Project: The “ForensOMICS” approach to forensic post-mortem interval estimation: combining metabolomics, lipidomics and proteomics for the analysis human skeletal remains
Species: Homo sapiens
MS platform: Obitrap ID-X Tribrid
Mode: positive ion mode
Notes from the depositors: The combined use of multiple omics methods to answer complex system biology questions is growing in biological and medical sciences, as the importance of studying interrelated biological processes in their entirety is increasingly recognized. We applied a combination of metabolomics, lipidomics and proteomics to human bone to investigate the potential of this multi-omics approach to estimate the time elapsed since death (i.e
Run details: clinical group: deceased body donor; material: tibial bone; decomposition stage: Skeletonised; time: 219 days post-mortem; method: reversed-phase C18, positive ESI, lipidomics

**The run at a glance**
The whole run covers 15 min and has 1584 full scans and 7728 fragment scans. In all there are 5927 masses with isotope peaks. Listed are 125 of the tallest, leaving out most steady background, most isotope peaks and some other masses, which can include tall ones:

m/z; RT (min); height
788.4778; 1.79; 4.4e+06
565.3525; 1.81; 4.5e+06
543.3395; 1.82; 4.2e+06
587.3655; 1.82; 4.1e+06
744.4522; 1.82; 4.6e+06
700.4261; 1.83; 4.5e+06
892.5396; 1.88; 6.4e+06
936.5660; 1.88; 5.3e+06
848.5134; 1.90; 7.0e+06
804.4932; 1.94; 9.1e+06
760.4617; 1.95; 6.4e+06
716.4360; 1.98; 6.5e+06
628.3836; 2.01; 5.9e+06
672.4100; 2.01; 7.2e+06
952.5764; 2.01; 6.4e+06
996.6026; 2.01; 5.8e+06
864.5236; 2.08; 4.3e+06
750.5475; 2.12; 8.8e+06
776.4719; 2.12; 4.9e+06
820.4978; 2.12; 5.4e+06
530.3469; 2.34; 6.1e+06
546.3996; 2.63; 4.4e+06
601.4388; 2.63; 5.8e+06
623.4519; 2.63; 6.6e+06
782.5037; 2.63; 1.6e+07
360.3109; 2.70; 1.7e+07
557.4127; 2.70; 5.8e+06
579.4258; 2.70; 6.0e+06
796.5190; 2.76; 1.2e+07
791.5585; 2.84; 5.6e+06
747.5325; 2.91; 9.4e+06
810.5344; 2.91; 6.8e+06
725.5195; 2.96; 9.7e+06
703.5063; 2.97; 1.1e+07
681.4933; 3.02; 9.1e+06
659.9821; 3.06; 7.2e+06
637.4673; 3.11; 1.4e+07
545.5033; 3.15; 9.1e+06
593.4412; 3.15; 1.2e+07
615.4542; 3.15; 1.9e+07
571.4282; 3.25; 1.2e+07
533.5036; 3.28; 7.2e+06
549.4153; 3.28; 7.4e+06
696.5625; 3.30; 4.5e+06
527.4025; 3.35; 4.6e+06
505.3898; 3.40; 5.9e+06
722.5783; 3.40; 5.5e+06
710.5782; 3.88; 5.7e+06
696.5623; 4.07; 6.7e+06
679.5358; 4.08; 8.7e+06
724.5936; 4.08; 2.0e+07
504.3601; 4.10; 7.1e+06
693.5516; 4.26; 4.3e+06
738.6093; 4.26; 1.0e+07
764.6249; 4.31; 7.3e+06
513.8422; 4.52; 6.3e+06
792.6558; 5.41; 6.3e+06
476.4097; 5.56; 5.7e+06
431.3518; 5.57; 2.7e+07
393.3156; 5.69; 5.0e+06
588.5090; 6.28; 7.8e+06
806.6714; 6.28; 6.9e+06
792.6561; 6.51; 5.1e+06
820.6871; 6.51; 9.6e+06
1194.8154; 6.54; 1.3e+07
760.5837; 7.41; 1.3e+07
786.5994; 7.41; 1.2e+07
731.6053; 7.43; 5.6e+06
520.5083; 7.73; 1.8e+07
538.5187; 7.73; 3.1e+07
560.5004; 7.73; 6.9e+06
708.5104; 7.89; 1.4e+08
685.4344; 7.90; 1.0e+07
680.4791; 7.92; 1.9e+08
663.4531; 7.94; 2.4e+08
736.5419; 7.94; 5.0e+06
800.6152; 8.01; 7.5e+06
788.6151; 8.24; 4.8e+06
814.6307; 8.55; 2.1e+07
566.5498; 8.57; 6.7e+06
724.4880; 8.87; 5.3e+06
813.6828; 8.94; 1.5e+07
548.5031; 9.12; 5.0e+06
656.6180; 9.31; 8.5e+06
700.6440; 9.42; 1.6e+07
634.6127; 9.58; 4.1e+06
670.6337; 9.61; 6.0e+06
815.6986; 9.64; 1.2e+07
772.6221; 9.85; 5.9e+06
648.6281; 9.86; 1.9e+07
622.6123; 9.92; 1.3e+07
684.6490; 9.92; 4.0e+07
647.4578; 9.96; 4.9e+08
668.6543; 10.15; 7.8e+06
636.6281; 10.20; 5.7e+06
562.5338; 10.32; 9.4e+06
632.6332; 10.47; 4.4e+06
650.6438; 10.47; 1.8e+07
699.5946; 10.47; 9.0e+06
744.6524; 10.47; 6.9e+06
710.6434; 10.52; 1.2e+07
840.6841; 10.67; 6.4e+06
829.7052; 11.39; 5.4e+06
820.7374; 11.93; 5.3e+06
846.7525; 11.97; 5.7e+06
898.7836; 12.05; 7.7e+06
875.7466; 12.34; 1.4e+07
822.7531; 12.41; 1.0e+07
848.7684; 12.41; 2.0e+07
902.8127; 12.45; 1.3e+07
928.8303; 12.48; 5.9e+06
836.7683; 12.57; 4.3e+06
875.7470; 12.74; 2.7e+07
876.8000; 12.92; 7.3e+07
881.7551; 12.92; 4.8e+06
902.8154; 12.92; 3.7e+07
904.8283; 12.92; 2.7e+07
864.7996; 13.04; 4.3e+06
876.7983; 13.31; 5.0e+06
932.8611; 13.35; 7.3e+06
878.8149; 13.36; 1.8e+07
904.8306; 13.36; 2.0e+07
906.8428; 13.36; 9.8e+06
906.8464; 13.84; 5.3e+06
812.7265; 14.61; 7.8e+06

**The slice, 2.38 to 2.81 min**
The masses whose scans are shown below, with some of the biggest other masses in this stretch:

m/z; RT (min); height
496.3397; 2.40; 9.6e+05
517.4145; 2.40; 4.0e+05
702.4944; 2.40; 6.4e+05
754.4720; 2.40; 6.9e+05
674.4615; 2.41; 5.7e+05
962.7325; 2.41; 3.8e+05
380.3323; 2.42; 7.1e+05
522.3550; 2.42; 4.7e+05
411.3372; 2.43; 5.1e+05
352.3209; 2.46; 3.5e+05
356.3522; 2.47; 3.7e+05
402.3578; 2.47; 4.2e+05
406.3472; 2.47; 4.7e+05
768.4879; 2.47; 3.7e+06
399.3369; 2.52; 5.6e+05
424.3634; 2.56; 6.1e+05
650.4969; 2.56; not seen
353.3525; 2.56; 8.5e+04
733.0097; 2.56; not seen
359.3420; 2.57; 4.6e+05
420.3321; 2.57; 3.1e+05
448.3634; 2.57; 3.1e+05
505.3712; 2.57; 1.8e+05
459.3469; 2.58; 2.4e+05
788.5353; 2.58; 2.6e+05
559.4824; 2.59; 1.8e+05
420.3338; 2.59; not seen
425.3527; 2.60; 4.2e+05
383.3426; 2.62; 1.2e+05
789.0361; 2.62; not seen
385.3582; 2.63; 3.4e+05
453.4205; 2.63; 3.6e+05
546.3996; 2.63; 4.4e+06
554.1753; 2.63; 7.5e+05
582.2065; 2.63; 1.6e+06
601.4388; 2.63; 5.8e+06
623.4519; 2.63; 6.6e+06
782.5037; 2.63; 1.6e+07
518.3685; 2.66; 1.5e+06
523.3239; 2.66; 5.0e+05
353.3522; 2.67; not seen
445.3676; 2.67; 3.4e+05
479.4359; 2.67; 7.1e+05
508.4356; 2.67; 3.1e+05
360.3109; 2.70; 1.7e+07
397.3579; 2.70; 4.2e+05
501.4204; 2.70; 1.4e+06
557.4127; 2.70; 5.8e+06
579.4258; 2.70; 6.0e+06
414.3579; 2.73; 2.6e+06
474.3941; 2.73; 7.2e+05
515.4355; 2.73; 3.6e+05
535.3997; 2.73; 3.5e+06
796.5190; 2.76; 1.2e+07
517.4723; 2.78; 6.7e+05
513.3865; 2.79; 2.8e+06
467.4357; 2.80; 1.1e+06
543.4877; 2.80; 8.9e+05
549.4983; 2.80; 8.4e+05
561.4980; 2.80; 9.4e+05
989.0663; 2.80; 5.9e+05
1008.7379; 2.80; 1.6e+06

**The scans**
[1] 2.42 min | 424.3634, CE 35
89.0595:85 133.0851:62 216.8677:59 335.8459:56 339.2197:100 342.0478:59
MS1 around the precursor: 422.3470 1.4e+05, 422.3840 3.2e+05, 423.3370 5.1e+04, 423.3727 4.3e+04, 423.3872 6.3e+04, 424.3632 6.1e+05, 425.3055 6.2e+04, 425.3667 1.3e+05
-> Best ion formula, uncertain: C22H50NO6+. A better scan would help confirm this. Some main peaks are unassigned, so the spectrum may be mixed.

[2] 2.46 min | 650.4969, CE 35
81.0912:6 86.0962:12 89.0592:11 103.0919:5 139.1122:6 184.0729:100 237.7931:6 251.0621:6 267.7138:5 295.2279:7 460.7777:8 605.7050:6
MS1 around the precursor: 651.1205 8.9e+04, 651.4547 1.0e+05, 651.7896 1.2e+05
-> Small ions: 89.0592 C4H9O2+, 86.0962 C5H12N+. No formula scored well. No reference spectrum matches.

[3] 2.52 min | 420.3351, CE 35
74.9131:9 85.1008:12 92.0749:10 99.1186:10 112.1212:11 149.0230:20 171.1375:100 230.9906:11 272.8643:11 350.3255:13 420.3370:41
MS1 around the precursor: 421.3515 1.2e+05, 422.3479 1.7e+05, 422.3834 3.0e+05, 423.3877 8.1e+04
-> Small ions: 171.1375 C10H19O2+, 85.1008 C6H13+. No formula scored well. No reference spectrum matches.

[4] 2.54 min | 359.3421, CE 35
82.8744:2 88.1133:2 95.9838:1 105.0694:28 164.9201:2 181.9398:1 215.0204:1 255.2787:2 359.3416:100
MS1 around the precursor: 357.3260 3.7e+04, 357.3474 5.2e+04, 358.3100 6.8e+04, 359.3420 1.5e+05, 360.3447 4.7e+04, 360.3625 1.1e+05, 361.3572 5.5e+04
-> Best ion formula, uncertain: C24H43N2+. A better scan would help confirm this. Confidence 0.85.
Assigned peaks:
359.3416 precursor
255.2787 C16H35N2+
105.0694 C8H9+
Structure candidates for C24H42N2 [M+H]+, most likely first:
1-[(4-methylphenyl)methyl]-4-(10-methylundecyl)piperazine, Cc1ccc(CN2CCN(CCCCCCCCCC(C)C)CC2)cc1: 18%
Feclemine, CCN(CC)CC(CN(CC)CC)C(c1ccccc1)C1CCCCC1: 3%
none of these: 79%

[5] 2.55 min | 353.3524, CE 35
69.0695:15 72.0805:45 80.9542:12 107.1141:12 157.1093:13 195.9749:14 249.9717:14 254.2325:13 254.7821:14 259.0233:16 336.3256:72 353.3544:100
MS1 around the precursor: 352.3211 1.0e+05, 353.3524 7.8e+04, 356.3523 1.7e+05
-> Precursor loses NH3 to 336.3256. Formula candidates: C22H45N2O+, score 0.80. Top candidate: [M+H]+ of C22H44N2O. Under C22H45N2O+: peaks explained: 336.3256 C22H42NO+, 72.0805 C4H10N+, 69.0695 C5H9+. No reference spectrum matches.

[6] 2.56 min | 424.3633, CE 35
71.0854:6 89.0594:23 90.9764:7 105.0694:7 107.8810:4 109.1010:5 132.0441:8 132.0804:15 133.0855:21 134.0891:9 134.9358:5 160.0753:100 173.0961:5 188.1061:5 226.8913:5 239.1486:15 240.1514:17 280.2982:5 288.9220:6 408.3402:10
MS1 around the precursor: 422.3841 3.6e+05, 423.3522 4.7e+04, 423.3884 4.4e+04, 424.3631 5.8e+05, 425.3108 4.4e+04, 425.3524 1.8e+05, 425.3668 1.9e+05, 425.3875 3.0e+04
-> Best ion formula, uncertain: C22H50NO6+. A better scan would help confirm this.

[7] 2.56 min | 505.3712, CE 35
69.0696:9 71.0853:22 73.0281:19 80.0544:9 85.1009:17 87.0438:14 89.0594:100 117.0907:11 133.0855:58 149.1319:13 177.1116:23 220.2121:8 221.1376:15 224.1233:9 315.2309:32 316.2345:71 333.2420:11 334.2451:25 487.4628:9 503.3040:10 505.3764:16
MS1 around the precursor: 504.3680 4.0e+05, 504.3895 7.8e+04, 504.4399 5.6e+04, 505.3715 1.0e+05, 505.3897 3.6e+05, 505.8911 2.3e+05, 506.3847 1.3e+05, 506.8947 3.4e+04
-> Small ions: 149.1319 C11H17+, 117.0907 C6H13O2+, 89.0594 C4H9O2+, 87.0438 C4H7O2+, 85.1009 C6H13+, 73.0281 C3H5O2+, 71.0853 C5H11+, 69.0696 C5H9+. No formula scored well. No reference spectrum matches. The spectrum may be mixed.

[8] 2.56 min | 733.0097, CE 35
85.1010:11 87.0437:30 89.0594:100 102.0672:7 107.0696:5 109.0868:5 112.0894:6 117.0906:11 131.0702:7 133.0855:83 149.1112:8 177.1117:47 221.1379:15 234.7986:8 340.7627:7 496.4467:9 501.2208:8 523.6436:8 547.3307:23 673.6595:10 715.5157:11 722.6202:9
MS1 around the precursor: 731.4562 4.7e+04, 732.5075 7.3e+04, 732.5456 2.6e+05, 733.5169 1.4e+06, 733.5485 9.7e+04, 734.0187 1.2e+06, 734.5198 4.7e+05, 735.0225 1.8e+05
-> Small ions: 131.0702 C6H11O3+, 117.0906 C6H13O2+, 107.0696 C4H11O3+, 89.0594 C4H9O2+, 87.0437 C4H7O2+, 85.1010 C6H13+. No formula scored well. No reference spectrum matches.

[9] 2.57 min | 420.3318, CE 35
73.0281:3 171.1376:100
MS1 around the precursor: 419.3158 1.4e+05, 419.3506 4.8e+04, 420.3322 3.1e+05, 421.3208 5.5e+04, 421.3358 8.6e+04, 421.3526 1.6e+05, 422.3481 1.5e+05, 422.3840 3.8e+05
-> Tentatively Triethylene glycol bis(2-ethylhexanoate), CCCCC(CC)C(=O)OCCOCCOCCOC(=O)C(CC)CCCC (C22H42O6, [M+NH4]+). Confidence 0.60.
Assigned peaks:
171.1376 C10H19O2+
Structure candidates for C22H42O6 [M+NH4]+, most likely first:
Triethylene glycol bis(2-ethylhexanoate), CCCCC(CC)C(=O)OCCOCCOCCOC(=O)C(CC)CCCC: 60%
none of these: 40%

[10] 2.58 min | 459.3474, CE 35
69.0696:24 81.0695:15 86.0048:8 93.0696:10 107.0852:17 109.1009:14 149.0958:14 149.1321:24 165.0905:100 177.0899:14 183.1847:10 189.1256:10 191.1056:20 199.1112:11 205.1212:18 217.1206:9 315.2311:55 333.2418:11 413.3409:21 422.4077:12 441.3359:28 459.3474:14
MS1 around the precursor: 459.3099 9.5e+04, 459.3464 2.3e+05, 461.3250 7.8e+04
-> Best ion formula, uncertain: C29H47O4+. A better scan would help confirm this. Confidence 0.74.
Assigned peaks:
459.3474 precursor
441.3359 C29H45O3+
413.3409 C28H45O2+
333.2418 C21H33O3+
315.2311 C21H31O2+
205.1212 C13H17O2+
199.1112 C14H15O+
191.1056 C12H15O2+
177.0899 C11H13O2+
165.0905 C10H13O2+
149.1321 C11H17+
149.0958 C10H13O+
109.1009 C8H13+
107.0852 C8H11+
93.0696 C7H9+
81.0695 C6H9+
69.0696 C5H9+

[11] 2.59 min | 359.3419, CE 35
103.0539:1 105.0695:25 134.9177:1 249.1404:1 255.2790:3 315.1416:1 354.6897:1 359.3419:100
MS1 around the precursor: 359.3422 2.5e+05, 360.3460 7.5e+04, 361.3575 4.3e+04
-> Best ion formula, uncertain: C24H43N2+. A better scan would help confirm this. Confidence 0.85.
Assigned peaks:
359.3419 precursor
255.2790 C16H35N2+
105.0695 C8H9+
Structure candidates for C24H42N2 [M+H]+, most likely first:
1-[(4-methylphenyl)methyl]-4-(10-methylundecyl)piperazine, Cc1ccc(CN2CCN(CCCCCCCCCC(C)C)CC2)cc1: 18%
Feclemine, CCN(CC)CC(CN(CC)CC)C(c1ccccc1)C1CCCCC1: 3%
none of these: 79%

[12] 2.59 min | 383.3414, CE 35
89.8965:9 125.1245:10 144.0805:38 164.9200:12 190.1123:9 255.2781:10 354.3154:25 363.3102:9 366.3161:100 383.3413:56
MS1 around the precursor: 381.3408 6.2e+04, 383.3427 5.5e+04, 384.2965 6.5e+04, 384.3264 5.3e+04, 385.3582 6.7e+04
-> Ion C26H43N2+, likely [M+H]+ of C26H42N2; structure open.

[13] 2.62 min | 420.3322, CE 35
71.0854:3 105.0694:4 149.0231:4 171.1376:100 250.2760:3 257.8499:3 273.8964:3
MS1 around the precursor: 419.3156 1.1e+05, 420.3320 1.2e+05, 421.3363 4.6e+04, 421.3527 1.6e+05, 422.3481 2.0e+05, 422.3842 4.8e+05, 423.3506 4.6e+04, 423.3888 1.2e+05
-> Tentatively Triethylene glycol bis(2-ethylhexanoate), CCCCC(CC)C(=O)OCCOCCOCCOC(=O)C(CC)CCCC (C22H42O6, [M+NH4]+). Confidence 0.59.
Assigned peaks:
171.1376 C10H19O2+
Structure candidates for C22H42O6 [M+NH4]+, most likely first:
Triethylene glycol bis(2-ethylhexanoate), CCCCC(CC)C(=O)OCCOCCOCCOC(=O)C(CC)CCCC: 59%
none of these: 41%

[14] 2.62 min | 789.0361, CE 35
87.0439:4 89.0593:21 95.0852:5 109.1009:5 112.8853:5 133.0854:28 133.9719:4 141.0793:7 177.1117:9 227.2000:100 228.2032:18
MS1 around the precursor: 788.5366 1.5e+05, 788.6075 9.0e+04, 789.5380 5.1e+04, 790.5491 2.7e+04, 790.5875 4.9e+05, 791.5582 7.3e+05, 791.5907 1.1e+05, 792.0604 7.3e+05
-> Small ions: 89.0593 C4H9O2+. No formula scored well. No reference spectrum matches.

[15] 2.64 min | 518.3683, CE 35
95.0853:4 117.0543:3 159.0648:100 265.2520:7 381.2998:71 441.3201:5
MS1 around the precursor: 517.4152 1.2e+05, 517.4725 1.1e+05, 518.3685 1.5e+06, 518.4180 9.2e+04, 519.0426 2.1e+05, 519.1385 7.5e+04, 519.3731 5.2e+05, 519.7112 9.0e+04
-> Ion C27H52NO8+, likely [M+NH4]+ of C27H48O8; structure open. Confidence 1.00.
Assigned peaks:
441.3201 C25H45O6+
381.2998 C23H41O4+
265.2520 C18H33O+
159.0648 C7H11O4+
95.0853 C7H11+
Structure candidates for C27H48O8 [M+NH4]+, most likely first:
2,3-diacetyloxypropyl 12-acetyloxyoctadecanoate, CCCCCCC(CCCCCCCCCCC(=O)OCC(COC(C)=O)OC(C)=O)OC(C)=O: 45%
1,3-diacetyloxypropan-2-yl 12-acetyloxyoctadecanoate, CCCCCCC(CCCCCCCCCCC(=O)OC(COC(C)=O)COC(C)=O)OC(C)=O: 7%
CCCCCCCC(CCCCCCCCCC(=O)OCC(COC(C)=O)OC(C)=O)OC(C)=O: 6%
2,3-diacetyloxypropyl 9-acetyloxyoctadecanoate, CCCCCCCCCC(CCCCCCCC(=O)OCC(COC(C)=O)OC(C)=O)OC(C)=O: 4%
1,3-diacetyloxypropan-2-yl 10-acetyloxyoctadecanoate, CCCCCCCCC(CCCCCCCCC(=O)OC(COC(C)=O)COC(C)=O)OC(C)=O: 3%
none of these: 35%

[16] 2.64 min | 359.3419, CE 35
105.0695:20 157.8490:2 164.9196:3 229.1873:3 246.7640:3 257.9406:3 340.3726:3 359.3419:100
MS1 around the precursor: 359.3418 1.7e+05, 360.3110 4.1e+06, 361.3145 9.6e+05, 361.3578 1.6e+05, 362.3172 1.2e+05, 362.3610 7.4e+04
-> Best ion formula, uncertain: C24H43N2+. A better scan would help confirm this. Confidence 0.85.
Assigned peaks:
359.3419 precursor
105.0695 C8H9+
Structure candidates for C24H42N2 [M+H]+, most likely first:
1-[(4-methylphenyl)methyl]-4-(10-methylundecyl)piperazine, Cc1ccc(CN2CCN(CCCCCCCCCC(C)C)CC2)cc1: 18%
Feclemine, CCN(CC)CC(CN(CC)CC)C(c1ccccc1)C1CCCCC1: 3%
none of these: 79%

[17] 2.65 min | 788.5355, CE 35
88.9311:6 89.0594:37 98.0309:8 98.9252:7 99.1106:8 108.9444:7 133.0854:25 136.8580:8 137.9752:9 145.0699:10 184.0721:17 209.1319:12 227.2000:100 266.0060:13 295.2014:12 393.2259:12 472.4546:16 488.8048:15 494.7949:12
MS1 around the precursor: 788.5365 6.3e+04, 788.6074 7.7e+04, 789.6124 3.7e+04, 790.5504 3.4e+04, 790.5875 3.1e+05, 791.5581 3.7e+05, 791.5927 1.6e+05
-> Composition C38H78NO15+; not identified further. A better scan would help confirm this. Confidence 0.91. The spectrum may be mixed.
Assigned peaks:
393.2259 C22H33O6+
227.2000 C14H27O2+
209.1319 C16H17+
89.0594 C4H9O2+
Structure candidates for C38H74O15 [M+NH4]+, most likely first:
CCCCCCCCCCCC(=O)OCCOCCOCCOCCOCCOCCOCCOCCOCCOCCOCCOCCOC(C)=O: 10%
CCCCCCCCCCCC(=O)OCCOCCOCCOCCOCCOCCOCCOCCOCCOCCOCCOCCC(=O)OC: 5%
none of these: 85%

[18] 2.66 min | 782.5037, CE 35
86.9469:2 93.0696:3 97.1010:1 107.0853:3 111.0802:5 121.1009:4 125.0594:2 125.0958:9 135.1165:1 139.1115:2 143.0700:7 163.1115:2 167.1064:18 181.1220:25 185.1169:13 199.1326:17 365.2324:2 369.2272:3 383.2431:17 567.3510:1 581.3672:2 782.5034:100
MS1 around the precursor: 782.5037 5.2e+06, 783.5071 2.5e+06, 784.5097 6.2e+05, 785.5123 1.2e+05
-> Level 2: Dinactin | C42H68O12 | [M+NH4]+ | CCC1CC2CCC(O2)C(C)C(=O)OC(C)CC2CCC(O2)C(C)C(=O)OC(CC)CC2CCC(O2)C(C)C(=O)OC(C)CC2CCC(O2)C(C)C(=O)O1. Belongs to Phenylpropanoids and polyketides > Macrolides and analogues.
Assigned peaks:
782.5034 precursor
383.2431 C21H35O6+
369.2272 C20H33O6+
365.2324 C21H33O5+
199.1326 C11H19O3+
185.1169 C10H17O3+
181.1220 C11H17O2+
167.1064 C10H15O2+
163.1115 C11H15O+
143.0700 C7H11O3+
125.0958 C8H13O+
121.1009 C9H13+
111.0802 C7H11O+
93.0696 C7H9+

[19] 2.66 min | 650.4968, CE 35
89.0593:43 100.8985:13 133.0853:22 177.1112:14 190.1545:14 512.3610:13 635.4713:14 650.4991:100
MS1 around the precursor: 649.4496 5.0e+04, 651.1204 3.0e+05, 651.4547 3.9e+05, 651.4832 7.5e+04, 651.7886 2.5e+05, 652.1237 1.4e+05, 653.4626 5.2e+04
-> Best ion formula, uncertain: C38H68NO7+. Confidence 0.68.
Assigned peaks:
650.4991 precursor
635.4713 C37H65NO7+•

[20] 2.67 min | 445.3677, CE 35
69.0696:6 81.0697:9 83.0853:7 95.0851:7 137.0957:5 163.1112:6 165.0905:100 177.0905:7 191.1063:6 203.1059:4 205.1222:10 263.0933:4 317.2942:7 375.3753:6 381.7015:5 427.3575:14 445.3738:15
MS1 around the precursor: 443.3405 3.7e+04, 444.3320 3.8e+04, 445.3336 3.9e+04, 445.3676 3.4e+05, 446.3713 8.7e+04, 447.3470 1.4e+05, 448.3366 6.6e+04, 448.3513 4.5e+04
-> Composition C29H49O3+; not identified further. Confidence 1.00. Likely class: Prenol lipids.
Assigned peaks:
205.1222 C13H17O2+
203.1059 C13H15O2+
191.1063 C12H15O2+
177.0905 C11H13O2+
165.0905 C10H13O2+
163.1112 C11H15O+
137.0957 C9H13O+
95.0851 C7H11+
83.0853 C6H11+
81.0697 C6H9+
69.0696 C5H9+

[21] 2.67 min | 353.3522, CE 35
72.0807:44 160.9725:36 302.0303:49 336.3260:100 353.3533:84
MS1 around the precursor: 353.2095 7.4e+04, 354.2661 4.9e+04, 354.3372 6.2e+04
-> A weak lead: FA 18:1 amide of putrescine, C22H44N2O, [M+H]+. Confidence 0.64.
Assigned peaks:
353.3533 precursor
336.3260 C22H42NO+
72.0807 C4H10N+

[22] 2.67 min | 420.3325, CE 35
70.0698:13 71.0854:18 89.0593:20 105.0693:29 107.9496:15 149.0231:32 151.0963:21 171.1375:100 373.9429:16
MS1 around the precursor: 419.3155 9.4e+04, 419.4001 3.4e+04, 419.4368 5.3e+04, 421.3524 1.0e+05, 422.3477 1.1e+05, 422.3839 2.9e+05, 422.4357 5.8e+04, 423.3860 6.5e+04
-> Best ion formula, uncertain: C22H46NO6+. A better scan would help confirm this. Confidence 0.73.
Assigned peaks:
171.1375 C10H19O2+
151.0963 C6H15O4+
105.0693 C8H9+
71.0854 C5H11+

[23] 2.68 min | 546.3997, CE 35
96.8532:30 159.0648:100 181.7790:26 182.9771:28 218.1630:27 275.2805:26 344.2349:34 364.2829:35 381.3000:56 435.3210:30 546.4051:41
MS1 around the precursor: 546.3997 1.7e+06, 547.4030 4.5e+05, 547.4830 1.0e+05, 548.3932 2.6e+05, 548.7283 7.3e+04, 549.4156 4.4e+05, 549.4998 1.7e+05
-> Best ion formula, uncertain: C29H56NO8+. A better scan would help confirm this.

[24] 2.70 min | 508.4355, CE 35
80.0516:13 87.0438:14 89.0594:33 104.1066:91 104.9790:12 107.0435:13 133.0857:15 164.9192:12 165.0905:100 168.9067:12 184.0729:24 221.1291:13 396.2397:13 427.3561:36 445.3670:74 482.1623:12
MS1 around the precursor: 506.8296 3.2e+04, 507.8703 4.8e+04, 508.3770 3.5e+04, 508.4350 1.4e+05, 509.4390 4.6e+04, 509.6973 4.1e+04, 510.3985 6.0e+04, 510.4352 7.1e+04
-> Best ion formula, uncertain: C31H58NO4+. Confidence 0.51.
Assigned peaks:
445.3670 C29H49O3+
427.3561 C29H47O2+
165.0905 C10H13O2+
87.0438 C4H7O2+

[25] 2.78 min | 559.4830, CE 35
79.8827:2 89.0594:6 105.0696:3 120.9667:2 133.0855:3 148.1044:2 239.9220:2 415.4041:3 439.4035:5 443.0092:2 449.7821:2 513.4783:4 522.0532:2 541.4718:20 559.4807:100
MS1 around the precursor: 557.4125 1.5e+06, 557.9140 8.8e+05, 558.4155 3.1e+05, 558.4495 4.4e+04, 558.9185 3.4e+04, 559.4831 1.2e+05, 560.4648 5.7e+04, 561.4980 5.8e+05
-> Precursor loses H2O to 541.4718, CH2O2 to 513.4783. Small ions: 105.0696 C8H9+, 89.0594 C4H9O2+. No formula scored well. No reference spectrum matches.

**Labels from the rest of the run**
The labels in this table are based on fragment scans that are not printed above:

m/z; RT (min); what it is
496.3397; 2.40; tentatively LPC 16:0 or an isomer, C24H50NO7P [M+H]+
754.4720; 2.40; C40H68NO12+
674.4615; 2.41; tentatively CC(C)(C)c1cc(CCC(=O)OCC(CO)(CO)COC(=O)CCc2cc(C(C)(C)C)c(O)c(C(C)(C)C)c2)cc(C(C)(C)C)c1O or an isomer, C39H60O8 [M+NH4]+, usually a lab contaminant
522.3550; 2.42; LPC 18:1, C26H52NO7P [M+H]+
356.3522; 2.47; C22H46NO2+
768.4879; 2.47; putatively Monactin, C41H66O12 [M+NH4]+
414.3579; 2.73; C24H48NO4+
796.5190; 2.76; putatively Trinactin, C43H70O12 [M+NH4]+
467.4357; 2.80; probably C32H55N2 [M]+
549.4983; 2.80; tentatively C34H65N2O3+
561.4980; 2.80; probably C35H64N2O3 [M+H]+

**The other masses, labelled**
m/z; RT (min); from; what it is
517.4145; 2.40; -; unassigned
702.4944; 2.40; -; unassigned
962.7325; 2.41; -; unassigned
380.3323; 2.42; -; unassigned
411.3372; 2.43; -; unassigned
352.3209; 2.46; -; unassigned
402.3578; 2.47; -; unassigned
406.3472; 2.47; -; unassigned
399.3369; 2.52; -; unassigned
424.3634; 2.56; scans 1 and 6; tentatively C22H50NO6+ (the spectrum may be mixed)
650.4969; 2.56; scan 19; tentatively C38H68NO7+ (not in the survey scan, so doubtful)
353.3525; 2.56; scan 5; unassigned
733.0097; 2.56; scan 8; unassigned
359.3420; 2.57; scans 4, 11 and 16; tentatively C24H43N2+
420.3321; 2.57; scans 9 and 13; tentatively Triethylene glycol bis(2-ethylhexanoate), C22H42O6 [M+NH4]+, usually a lab contaminant
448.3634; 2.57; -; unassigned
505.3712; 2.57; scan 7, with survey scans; probably an isotope peak of 504.3681
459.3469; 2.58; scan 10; tentatively C29H47O4+
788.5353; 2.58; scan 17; probably C38H78NO15+ (the spectrum may be mixed)
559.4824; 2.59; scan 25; unassigned
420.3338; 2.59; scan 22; tentatively C22H46NO6+ (not in the survey scan, so doubtful)
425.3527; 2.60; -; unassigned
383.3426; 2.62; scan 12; probably C26H42N2 [M+H]+
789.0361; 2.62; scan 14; unassigned
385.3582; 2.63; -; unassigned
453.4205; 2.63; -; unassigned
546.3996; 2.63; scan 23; tentatively C29H56NO8+, in a PEG-type series, so probably a contaminant
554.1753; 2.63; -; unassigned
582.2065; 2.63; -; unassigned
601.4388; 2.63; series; likely an ethoxylated polymer, one of a series 44.026 Da apart in neutral mass
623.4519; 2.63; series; likely an ethoxylated polymer, one of a series 44.026 Da apart in neutral mass
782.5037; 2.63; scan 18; putatively Dinactin, C42H68O12 [M+NH4]+
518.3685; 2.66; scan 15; probably C27H48O8 [M+NH4]+
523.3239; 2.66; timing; probably [M+Na]+ of the molecule that gives 518.3685 (C27H48O8)
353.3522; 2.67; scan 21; tentatively FA 18:1 amide of putrescine, C22H44N2O [M+H]+ (not in the survey scan, so doubtful)
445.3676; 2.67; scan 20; C29H49O3+
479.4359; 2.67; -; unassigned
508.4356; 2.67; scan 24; tentatively C31H58NO4+
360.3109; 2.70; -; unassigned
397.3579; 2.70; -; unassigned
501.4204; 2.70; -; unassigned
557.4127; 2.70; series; likely an ethoxylated polymer, one of a series 44.026 Da apart in neutral mass
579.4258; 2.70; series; likely an ethoxylated polymer, one of a series 44.026 Da apart in neutral mass
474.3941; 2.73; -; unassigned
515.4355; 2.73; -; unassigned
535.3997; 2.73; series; likely an ethoxylated polymer, one of a series 44.026 Da apart in neutral mass
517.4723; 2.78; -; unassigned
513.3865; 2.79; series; likely an ethoxylated polymer, one of a series 44.026 Da apart in neutral mass
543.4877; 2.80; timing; probably [M+H-H2O]+ of the molecule that gives 561.4980 (C35H64N2O3)
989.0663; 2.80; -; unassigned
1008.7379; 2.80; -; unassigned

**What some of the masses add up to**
- At 2.66 min, 2 masses probably come from one molecule, C27H48O8: 518.3685 [M+NH4]+ and 523.3239 [M+Na]+.
- At 2.80 min, 2 masses probably come from one molecule, C35H64N2O3: 561.4980 [M+H]+ and 543.4877 [M+H-H2O]+.